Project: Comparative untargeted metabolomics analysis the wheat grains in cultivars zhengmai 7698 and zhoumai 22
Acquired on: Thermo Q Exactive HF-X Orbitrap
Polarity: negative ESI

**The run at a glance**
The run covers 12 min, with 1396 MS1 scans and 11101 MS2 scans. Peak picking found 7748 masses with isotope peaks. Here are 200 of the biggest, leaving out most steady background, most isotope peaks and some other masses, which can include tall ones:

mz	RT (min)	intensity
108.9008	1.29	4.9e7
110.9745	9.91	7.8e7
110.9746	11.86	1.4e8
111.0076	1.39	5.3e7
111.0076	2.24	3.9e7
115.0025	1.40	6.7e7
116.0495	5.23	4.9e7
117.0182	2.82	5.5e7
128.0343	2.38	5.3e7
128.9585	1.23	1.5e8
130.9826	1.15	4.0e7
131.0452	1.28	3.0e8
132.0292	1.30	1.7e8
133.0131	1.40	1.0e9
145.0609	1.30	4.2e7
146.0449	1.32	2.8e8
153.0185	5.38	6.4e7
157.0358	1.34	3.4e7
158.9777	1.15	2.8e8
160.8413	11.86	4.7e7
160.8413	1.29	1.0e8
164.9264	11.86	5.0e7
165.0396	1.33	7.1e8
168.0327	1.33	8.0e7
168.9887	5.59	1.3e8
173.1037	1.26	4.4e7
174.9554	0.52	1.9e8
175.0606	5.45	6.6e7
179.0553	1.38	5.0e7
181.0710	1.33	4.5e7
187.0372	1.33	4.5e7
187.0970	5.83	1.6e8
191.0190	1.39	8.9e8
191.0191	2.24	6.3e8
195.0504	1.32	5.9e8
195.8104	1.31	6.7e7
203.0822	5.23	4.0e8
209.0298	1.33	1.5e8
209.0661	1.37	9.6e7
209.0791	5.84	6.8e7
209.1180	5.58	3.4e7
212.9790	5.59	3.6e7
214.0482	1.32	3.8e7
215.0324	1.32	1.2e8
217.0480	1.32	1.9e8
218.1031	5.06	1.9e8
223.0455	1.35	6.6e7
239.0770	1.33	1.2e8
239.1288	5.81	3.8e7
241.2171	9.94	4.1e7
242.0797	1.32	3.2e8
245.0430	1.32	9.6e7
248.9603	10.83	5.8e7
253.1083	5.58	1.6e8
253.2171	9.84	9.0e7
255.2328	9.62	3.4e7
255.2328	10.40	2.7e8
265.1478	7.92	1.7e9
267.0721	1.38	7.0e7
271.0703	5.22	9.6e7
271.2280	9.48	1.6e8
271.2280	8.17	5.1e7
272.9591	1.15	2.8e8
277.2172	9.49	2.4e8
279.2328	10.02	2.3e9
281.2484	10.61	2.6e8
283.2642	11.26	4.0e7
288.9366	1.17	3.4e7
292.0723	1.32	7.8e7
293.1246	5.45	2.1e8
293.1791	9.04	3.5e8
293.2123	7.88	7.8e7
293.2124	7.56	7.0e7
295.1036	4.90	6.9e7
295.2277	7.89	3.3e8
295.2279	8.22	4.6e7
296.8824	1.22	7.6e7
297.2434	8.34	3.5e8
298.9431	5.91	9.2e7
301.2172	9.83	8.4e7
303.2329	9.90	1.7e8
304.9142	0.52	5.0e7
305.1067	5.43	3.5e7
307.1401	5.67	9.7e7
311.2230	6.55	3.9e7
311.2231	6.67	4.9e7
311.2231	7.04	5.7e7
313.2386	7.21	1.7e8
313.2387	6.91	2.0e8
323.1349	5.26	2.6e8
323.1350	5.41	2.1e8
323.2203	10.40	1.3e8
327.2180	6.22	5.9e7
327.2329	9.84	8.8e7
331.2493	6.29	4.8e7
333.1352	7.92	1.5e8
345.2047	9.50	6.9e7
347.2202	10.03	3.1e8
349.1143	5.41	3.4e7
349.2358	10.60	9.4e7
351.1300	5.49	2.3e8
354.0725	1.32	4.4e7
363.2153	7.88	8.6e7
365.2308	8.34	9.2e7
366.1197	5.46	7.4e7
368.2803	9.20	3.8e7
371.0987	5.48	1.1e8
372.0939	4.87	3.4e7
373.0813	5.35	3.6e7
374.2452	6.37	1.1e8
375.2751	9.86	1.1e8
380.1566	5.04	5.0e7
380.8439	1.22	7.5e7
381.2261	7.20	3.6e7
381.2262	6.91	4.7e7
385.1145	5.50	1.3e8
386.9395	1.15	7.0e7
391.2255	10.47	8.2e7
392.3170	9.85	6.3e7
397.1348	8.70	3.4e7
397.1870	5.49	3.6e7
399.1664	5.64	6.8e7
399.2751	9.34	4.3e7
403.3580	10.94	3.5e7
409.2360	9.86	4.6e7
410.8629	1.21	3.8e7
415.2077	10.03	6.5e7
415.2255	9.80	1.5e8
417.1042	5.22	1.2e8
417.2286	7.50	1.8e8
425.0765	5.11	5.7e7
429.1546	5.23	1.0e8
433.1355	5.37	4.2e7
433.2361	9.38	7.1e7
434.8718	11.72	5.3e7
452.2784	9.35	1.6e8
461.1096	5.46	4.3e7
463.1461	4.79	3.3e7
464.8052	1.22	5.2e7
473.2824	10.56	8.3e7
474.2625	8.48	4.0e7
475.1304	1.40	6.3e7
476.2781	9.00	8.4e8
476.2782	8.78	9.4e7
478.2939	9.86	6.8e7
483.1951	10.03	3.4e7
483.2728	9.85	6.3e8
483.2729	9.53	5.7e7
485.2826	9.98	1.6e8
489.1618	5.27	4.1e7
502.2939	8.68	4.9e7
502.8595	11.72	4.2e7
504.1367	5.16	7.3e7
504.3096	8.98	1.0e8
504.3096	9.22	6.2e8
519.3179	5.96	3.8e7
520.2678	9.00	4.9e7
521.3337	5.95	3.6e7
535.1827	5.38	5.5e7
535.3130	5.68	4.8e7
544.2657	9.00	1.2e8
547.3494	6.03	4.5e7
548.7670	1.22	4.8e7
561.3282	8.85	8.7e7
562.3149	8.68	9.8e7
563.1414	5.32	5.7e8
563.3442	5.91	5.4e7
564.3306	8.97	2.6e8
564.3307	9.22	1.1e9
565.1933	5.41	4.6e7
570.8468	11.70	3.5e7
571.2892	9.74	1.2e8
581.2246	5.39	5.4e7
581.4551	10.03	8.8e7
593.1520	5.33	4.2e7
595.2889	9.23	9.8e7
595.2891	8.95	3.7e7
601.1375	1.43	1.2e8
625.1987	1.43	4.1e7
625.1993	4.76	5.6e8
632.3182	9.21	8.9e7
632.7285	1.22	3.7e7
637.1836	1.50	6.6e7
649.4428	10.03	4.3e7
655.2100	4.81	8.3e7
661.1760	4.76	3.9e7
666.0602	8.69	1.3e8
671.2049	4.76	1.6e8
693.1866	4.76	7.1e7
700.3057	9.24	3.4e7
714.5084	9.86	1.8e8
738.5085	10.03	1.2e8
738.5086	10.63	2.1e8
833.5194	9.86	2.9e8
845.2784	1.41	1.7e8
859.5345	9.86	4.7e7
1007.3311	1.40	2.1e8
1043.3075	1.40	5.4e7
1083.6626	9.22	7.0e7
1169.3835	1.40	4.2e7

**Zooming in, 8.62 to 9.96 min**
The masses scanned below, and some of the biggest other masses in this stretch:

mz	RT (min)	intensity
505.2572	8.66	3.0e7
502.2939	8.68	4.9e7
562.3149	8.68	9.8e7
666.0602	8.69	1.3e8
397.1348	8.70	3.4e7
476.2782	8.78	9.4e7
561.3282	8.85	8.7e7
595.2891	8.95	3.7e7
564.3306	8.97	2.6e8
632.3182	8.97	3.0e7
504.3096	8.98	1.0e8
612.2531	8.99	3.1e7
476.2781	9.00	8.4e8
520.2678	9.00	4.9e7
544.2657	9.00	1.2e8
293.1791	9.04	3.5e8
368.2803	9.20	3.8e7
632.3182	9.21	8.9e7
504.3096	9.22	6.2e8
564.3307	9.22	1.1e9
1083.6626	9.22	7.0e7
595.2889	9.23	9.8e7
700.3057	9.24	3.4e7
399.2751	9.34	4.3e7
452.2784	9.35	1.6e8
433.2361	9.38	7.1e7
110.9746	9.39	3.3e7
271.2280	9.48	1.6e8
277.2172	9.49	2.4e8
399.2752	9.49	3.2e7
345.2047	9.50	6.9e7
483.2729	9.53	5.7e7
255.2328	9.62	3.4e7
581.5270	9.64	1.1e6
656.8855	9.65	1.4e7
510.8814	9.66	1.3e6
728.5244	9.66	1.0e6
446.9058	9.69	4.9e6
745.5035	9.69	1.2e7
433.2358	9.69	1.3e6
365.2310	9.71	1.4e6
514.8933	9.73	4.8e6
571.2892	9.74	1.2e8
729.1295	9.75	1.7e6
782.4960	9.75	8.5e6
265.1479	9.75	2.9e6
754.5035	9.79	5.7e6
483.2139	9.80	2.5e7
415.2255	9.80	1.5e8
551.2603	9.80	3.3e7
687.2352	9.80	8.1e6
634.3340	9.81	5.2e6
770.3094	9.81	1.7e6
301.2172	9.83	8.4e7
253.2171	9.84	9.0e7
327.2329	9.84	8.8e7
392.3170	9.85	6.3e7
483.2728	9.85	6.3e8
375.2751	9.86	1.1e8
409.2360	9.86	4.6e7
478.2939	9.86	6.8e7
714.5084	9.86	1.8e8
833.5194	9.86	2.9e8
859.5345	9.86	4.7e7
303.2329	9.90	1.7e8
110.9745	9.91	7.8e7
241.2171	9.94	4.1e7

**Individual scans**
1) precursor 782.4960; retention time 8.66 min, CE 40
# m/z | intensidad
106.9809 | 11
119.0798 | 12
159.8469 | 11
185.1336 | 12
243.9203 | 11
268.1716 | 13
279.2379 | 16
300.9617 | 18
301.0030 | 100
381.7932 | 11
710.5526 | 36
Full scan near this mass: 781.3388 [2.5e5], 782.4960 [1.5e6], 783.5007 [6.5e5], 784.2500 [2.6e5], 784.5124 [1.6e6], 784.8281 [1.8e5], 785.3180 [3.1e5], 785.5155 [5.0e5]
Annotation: The ion is C42H73NO10P-. Confidence 0.90. Likely class: Glycerophospholipids. This scan alone may not settle the call.

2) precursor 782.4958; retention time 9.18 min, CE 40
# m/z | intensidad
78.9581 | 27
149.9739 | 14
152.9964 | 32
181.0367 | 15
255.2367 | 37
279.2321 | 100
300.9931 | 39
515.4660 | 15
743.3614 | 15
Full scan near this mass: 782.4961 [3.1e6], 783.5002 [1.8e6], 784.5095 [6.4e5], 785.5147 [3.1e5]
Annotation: Likely formula C42H74NO10P ([M-H]-, ion C42H73NO10P-). Confidence 0.75.
Peak assignments: 78.9581 O3P-; 181.0367 C8H7NO4-•; 279.2321 C18H31O2-; 515.4660 C31H63O5-

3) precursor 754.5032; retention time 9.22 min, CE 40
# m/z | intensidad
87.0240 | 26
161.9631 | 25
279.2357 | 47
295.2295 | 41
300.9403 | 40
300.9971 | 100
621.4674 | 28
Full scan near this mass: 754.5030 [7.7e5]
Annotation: Best ion formula, uncertain: C41H73NO9P-.

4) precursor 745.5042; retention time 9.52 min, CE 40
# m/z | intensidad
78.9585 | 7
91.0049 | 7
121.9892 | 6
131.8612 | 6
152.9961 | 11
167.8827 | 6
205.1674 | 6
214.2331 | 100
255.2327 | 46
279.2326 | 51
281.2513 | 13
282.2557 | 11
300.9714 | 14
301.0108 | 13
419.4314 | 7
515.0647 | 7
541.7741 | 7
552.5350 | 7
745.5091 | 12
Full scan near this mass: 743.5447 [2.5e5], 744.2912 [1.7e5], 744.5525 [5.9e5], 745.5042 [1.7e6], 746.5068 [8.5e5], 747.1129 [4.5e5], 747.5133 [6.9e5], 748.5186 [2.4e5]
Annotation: [M-H]- of PG 16:0_18:2, C40H75O10P (rule-based lipid annotation). Chain lengths come from the fragments; sn-positions and double-bond positions are open.
Peak assignments: 78.9585 O3P-; 301.0108 C11H10O8P-

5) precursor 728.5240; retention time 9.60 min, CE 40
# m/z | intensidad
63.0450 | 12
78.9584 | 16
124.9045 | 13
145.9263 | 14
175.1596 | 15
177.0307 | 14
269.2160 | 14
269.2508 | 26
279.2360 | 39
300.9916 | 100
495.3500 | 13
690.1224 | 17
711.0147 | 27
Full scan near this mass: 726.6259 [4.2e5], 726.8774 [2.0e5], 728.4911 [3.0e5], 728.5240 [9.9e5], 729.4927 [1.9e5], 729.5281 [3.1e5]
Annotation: Best ion formula, uncertain: C40H75NO8P-.

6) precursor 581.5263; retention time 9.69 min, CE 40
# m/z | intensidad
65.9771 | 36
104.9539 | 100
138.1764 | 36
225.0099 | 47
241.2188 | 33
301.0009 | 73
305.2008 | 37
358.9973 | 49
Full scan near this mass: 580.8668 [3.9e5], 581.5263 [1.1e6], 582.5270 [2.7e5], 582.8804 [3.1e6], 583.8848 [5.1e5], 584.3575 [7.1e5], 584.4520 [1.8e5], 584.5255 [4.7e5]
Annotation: Likely inorganic or metal-containing ion. This scan alone may not settle the call. Confidence 0.78.

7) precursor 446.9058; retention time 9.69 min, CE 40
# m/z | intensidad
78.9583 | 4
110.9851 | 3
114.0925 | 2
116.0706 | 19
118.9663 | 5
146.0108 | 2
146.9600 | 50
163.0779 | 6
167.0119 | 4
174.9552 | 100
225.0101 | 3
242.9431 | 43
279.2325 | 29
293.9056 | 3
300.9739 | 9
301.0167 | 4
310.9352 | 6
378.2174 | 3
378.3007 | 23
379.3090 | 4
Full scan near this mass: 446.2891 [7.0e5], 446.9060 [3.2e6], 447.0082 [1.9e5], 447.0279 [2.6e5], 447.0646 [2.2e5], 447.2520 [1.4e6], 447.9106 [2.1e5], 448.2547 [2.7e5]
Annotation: Likely inorganic or metal-containing ion. Confidence 0.80.

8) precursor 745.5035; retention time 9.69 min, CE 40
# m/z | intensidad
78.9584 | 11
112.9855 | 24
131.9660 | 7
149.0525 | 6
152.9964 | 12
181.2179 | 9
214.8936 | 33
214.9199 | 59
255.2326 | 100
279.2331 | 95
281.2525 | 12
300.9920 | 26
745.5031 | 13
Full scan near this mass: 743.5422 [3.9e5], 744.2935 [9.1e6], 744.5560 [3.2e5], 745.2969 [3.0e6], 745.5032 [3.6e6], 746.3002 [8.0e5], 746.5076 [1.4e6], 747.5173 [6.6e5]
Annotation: The ion is C40H74O10P-.

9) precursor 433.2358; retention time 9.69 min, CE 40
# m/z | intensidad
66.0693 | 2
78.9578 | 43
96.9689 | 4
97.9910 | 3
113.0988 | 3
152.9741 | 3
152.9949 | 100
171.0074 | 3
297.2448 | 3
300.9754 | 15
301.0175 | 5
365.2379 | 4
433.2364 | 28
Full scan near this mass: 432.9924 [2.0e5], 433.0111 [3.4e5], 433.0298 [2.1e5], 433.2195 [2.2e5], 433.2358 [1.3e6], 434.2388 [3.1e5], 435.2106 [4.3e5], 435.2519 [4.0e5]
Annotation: Likely formula C21H39O7P ([M-H]-, ion C21H38O7P-). Confidence 0.98. Likely class: Glycerophospholipids.
Peak assignments: 78.9578 O3P-; 152.9949 C3H6O5P-; 433.2364 C21H38O7P- (precursor)

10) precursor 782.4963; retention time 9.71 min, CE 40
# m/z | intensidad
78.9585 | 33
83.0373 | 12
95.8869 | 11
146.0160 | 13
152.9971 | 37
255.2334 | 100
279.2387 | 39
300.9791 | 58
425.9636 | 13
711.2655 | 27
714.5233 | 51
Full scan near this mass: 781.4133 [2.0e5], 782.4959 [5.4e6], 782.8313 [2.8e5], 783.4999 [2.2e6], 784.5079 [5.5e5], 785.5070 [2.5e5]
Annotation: Best ion formula, uncertain: C40H74NNaO10P-. This ion alone may not settle the call.

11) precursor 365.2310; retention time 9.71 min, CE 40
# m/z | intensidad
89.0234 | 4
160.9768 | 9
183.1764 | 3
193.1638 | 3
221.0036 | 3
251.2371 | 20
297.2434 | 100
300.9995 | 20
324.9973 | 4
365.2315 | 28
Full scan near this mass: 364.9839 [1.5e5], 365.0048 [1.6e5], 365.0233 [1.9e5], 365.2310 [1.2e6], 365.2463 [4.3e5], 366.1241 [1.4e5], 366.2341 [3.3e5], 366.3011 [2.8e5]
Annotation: Best ion formula, uncertain: C19H34NaO5-. This ion alone may not settle the call.

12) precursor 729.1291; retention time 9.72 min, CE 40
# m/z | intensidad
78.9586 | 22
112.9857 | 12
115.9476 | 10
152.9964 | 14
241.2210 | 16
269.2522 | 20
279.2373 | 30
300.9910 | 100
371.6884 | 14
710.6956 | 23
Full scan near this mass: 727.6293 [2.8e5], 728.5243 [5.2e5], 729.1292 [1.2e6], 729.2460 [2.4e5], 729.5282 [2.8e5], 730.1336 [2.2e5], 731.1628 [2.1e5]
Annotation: Formula candidates: C20H35N4O21P2-, score 0.40. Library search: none.

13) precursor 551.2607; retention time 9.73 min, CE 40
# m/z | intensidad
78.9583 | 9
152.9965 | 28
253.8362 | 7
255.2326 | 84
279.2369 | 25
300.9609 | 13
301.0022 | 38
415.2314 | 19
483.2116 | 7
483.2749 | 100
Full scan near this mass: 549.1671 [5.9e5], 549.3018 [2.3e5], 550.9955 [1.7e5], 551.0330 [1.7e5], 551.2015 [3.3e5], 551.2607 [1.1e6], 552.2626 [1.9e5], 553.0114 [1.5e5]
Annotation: Best ion formula, uncertain: C23H45NaO11P-. This ion alone may not settle the call.

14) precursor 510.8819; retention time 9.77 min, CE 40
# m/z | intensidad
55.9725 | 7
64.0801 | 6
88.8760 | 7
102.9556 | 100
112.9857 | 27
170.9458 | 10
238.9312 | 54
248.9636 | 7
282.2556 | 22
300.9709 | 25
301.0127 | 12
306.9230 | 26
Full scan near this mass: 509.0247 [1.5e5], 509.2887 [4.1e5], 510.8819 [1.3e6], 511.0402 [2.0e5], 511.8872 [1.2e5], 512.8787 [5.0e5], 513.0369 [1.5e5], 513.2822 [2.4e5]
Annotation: Likely inorganic or metal-containing ion. Confidence 0.80.

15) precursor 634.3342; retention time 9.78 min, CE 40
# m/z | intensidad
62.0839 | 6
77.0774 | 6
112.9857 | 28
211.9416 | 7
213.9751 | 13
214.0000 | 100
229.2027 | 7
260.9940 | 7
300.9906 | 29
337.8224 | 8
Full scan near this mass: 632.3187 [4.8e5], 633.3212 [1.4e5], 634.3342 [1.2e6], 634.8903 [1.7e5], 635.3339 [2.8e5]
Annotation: Best ion formula, uncertain: C28H54NNaO11P-. This ion alone may not settle the call. Confidence 0.51.
Peak assignments: 112.9857 C2H2NaO4-; 213.9751 C3H5NO8P-

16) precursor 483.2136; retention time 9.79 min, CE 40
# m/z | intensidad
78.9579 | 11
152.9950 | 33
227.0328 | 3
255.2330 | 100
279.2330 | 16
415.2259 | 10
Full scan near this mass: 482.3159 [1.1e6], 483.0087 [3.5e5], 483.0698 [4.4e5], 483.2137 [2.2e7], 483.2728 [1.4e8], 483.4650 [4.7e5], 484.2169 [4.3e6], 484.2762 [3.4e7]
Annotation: Best ion formula, uncertain: C22H37NaO8P-. This ion alone may not settle the call. The spectrum may be mixed.

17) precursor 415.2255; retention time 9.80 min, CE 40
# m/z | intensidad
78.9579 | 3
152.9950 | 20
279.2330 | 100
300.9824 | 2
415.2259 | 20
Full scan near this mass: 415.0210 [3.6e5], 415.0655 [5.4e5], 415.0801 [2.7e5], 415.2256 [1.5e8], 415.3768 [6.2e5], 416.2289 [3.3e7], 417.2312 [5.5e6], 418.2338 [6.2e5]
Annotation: Best ion formula, uncertain: C21H36O6P-. This ion alone may not settle the call.

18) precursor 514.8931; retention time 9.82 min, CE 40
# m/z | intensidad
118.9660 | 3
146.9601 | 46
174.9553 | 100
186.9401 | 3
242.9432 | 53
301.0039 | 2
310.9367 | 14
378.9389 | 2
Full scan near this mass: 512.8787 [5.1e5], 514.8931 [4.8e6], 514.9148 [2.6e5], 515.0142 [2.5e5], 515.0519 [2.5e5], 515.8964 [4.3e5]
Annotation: Likely inorganic or metal-containing ion. Confidence 0.80.

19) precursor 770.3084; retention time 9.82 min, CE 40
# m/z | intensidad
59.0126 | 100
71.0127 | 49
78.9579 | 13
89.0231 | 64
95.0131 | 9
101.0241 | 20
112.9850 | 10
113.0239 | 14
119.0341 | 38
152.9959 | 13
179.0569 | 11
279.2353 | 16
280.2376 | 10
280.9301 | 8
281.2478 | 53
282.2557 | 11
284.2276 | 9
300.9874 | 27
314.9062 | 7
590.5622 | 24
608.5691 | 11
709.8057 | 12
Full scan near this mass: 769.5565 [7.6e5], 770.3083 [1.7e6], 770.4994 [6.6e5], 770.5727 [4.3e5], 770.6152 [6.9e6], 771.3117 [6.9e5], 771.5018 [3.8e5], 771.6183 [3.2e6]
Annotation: No formula scored well. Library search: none. The spectrum may be mixed.

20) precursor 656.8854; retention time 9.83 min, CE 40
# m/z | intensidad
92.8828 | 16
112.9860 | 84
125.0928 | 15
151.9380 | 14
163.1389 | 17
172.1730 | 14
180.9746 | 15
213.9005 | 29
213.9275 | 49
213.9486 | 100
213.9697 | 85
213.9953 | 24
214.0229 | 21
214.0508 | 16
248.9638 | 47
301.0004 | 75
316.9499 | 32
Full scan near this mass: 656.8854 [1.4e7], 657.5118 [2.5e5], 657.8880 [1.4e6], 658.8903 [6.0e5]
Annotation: Likely inorganic or metal-containing ion. Confidence 0.65.

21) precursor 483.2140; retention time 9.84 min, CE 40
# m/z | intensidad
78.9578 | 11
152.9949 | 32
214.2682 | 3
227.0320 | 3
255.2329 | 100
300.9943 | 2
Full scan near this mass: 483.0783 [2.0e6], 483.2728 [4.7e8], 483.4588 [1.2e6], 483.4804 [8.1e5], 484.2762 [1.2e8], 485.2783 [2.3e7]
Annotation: Best ion formula, uncertain: C22H37NaO8P-. This ion alone may not settle the call. The spectrum may be mixed.

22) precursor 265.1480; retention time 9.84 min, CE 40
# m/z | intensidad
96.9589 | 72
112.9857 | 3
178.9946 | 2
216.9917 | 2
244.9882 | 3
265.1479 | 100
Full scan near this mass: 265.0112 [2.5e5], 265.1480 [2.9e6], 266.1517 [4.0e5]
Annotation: Formula candidates: C12H25O4S-, score 0.51. Top candidate: [M-H]- of C12H26O4S. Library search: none.

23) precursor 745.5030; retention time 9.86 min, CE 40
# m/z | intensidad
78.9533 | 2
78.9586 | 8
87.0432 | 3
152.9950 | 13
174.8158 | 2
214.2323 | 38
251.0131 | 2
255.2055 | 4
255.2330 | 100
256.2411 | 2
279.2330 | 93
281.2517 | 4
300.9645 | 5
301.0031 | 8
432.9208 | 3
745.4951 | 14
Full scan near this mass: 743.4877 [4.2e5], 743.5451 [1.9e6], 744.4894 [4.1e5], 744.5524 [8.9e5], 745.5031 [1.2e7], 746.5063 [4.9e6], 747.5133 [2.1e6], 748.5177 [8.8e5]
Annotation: phosphatidylglycerol (or its isomer BMP); PG 16:0_18:2; C40H75O10P; [M-H]-.
Peak assignments: 78.9586 O3P-; 152.9950 C3H6O5P-; 745.4951 C40H74O10P- (precursor)

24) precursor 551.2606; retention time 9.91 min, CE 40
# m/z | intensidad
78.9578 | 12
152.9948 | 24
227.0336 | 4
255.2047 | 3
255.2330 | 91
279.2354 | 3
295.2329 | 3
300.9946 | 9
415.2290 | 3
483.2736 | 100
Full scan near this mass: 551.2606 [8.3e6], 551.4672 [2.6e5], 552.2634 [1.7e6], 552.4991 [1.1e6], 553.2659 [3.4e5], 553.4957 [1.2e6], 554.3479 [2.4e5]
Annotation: Best ion formula, uncertain: C23H45NaO11P-. This ion alone may not settle the call.

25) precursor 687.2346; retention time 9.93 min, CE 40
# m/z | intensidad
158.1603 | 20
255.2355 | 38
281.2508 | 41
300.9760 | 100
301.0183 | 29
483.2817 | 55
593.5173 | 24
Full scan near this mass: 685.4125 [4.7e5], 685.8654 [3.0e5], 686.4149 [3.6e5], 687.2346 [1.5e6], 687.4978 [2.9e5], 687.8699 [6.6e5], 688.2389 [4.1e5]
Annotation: Best formula C35H39F3N2O7S as [M-H]-; not identified further.
Peak assignments: 301.0183 C9H11F2O7S-; 483.2817 C34H37F2-

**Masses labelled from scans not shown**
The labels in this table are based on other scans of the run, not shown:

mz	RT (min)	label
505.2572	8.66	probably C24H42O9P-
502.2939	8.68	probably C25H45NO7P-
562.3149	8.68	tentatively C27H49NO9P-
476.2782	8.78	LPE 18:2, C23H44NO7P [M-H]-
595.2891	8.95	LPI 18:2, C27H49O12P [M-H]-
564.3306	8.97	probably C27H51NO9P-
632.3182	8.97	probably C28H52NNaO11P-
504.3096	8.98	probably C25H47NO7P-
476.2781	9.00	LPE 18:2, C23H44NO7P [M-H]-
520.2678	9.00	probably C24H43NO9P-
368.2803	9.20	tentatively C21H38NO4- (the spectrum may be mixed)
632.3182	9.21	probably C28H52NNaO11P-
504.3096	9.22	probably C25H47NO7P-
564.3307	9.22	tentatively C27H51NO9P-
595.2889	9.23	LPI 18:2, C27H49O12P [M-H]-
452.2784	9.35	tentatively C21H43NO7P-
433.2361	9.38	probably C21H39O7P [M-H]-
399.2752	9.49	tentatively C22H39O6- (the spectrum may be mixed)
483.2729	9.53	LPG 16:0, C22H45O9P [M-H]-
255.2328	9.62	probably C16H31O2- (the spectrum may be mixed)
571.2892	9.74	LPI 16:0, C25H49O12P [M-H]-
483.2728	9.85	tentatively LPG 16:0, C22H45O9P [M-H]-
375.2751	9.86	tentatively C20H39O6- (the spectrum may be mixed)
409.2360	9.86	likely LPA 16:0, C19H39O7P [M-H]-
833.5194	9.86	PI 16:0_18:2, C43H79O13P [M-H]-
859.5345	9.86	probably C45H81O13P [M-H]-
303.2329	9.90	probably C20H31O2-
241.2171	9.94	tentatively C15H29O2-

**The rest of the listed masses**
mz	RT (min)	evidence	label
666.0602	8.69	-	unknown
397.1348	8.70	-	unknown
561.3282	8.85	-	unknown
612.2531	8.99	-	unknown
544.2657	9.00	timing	probably [M-H+HCOONa]- of the molecule that gives 476.2781 (LPE 18:2)
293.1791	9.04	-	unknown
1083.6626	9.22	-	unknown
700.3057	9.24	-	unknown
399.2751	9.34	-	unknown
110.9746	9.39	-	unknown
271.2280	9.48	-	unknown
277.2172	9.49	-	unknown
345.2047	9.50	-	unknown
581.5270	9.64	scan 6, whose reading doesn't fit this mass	unknown
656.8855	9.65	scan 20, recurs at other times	probably an inorganic or metal-containing ion (perhaps background, or a peak's tail)
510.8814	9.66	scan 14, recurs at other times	probably an inorganic or metal-containing ion (perhaps background, or a peak's tail)
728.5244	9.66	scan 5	tentatively C40H75NO8P-
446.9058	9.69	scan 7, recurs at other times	probably an inorganic or metal-containing ion (perhaps background, or a peak's tail)
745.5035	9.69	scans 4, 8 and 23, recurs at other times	PG 16:0_18:2 or its isomer BMP, C40H75O10P [M-H]- (perhaps background, or a peak's tail)
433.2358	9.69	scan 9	probably C21H39O7P [M-H]-
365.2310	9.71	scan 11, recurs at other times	tentatively C19H34NaO5- (perhaps background, or a peak's tail)
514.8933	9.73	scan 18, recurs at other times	probably an inorganic or metal-containing ion (perhaps background, or a peak's tail)
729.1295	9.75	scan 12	unknown
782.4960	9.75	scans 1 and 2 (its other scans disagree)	probably C42H74NO10P [M-H]-
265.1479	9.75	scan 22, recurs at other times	unknown (perhaps background, or a peak's tail)
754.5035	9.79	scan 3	tentatively C41H73NO9P-
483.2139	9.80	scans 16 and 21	tentatively C22H37NaO8P- (the spectrum may be mixed)
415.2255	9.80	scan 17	tentatively C21H36O6P-
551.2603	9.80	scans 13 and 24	tentatively C23H45NaO11P-
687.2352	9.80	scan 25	probably C35H39F3N2O7S [M-H]-
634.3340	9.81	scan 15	tentatively C28H54NNaO11P-
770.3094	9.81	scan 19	unknown
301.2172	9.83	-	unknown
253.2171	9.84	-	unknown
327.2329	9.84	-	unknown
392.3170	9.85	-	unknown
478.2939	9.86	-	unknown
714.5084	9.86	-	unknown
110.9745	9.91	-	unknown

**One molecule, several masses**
- At 9.00 min, 2 masses probably come from one molecule, LPE 18:2 (C23H44NO7P): 476.2781 [M-H]- and 544.2657 [M-H+HCOONa]-.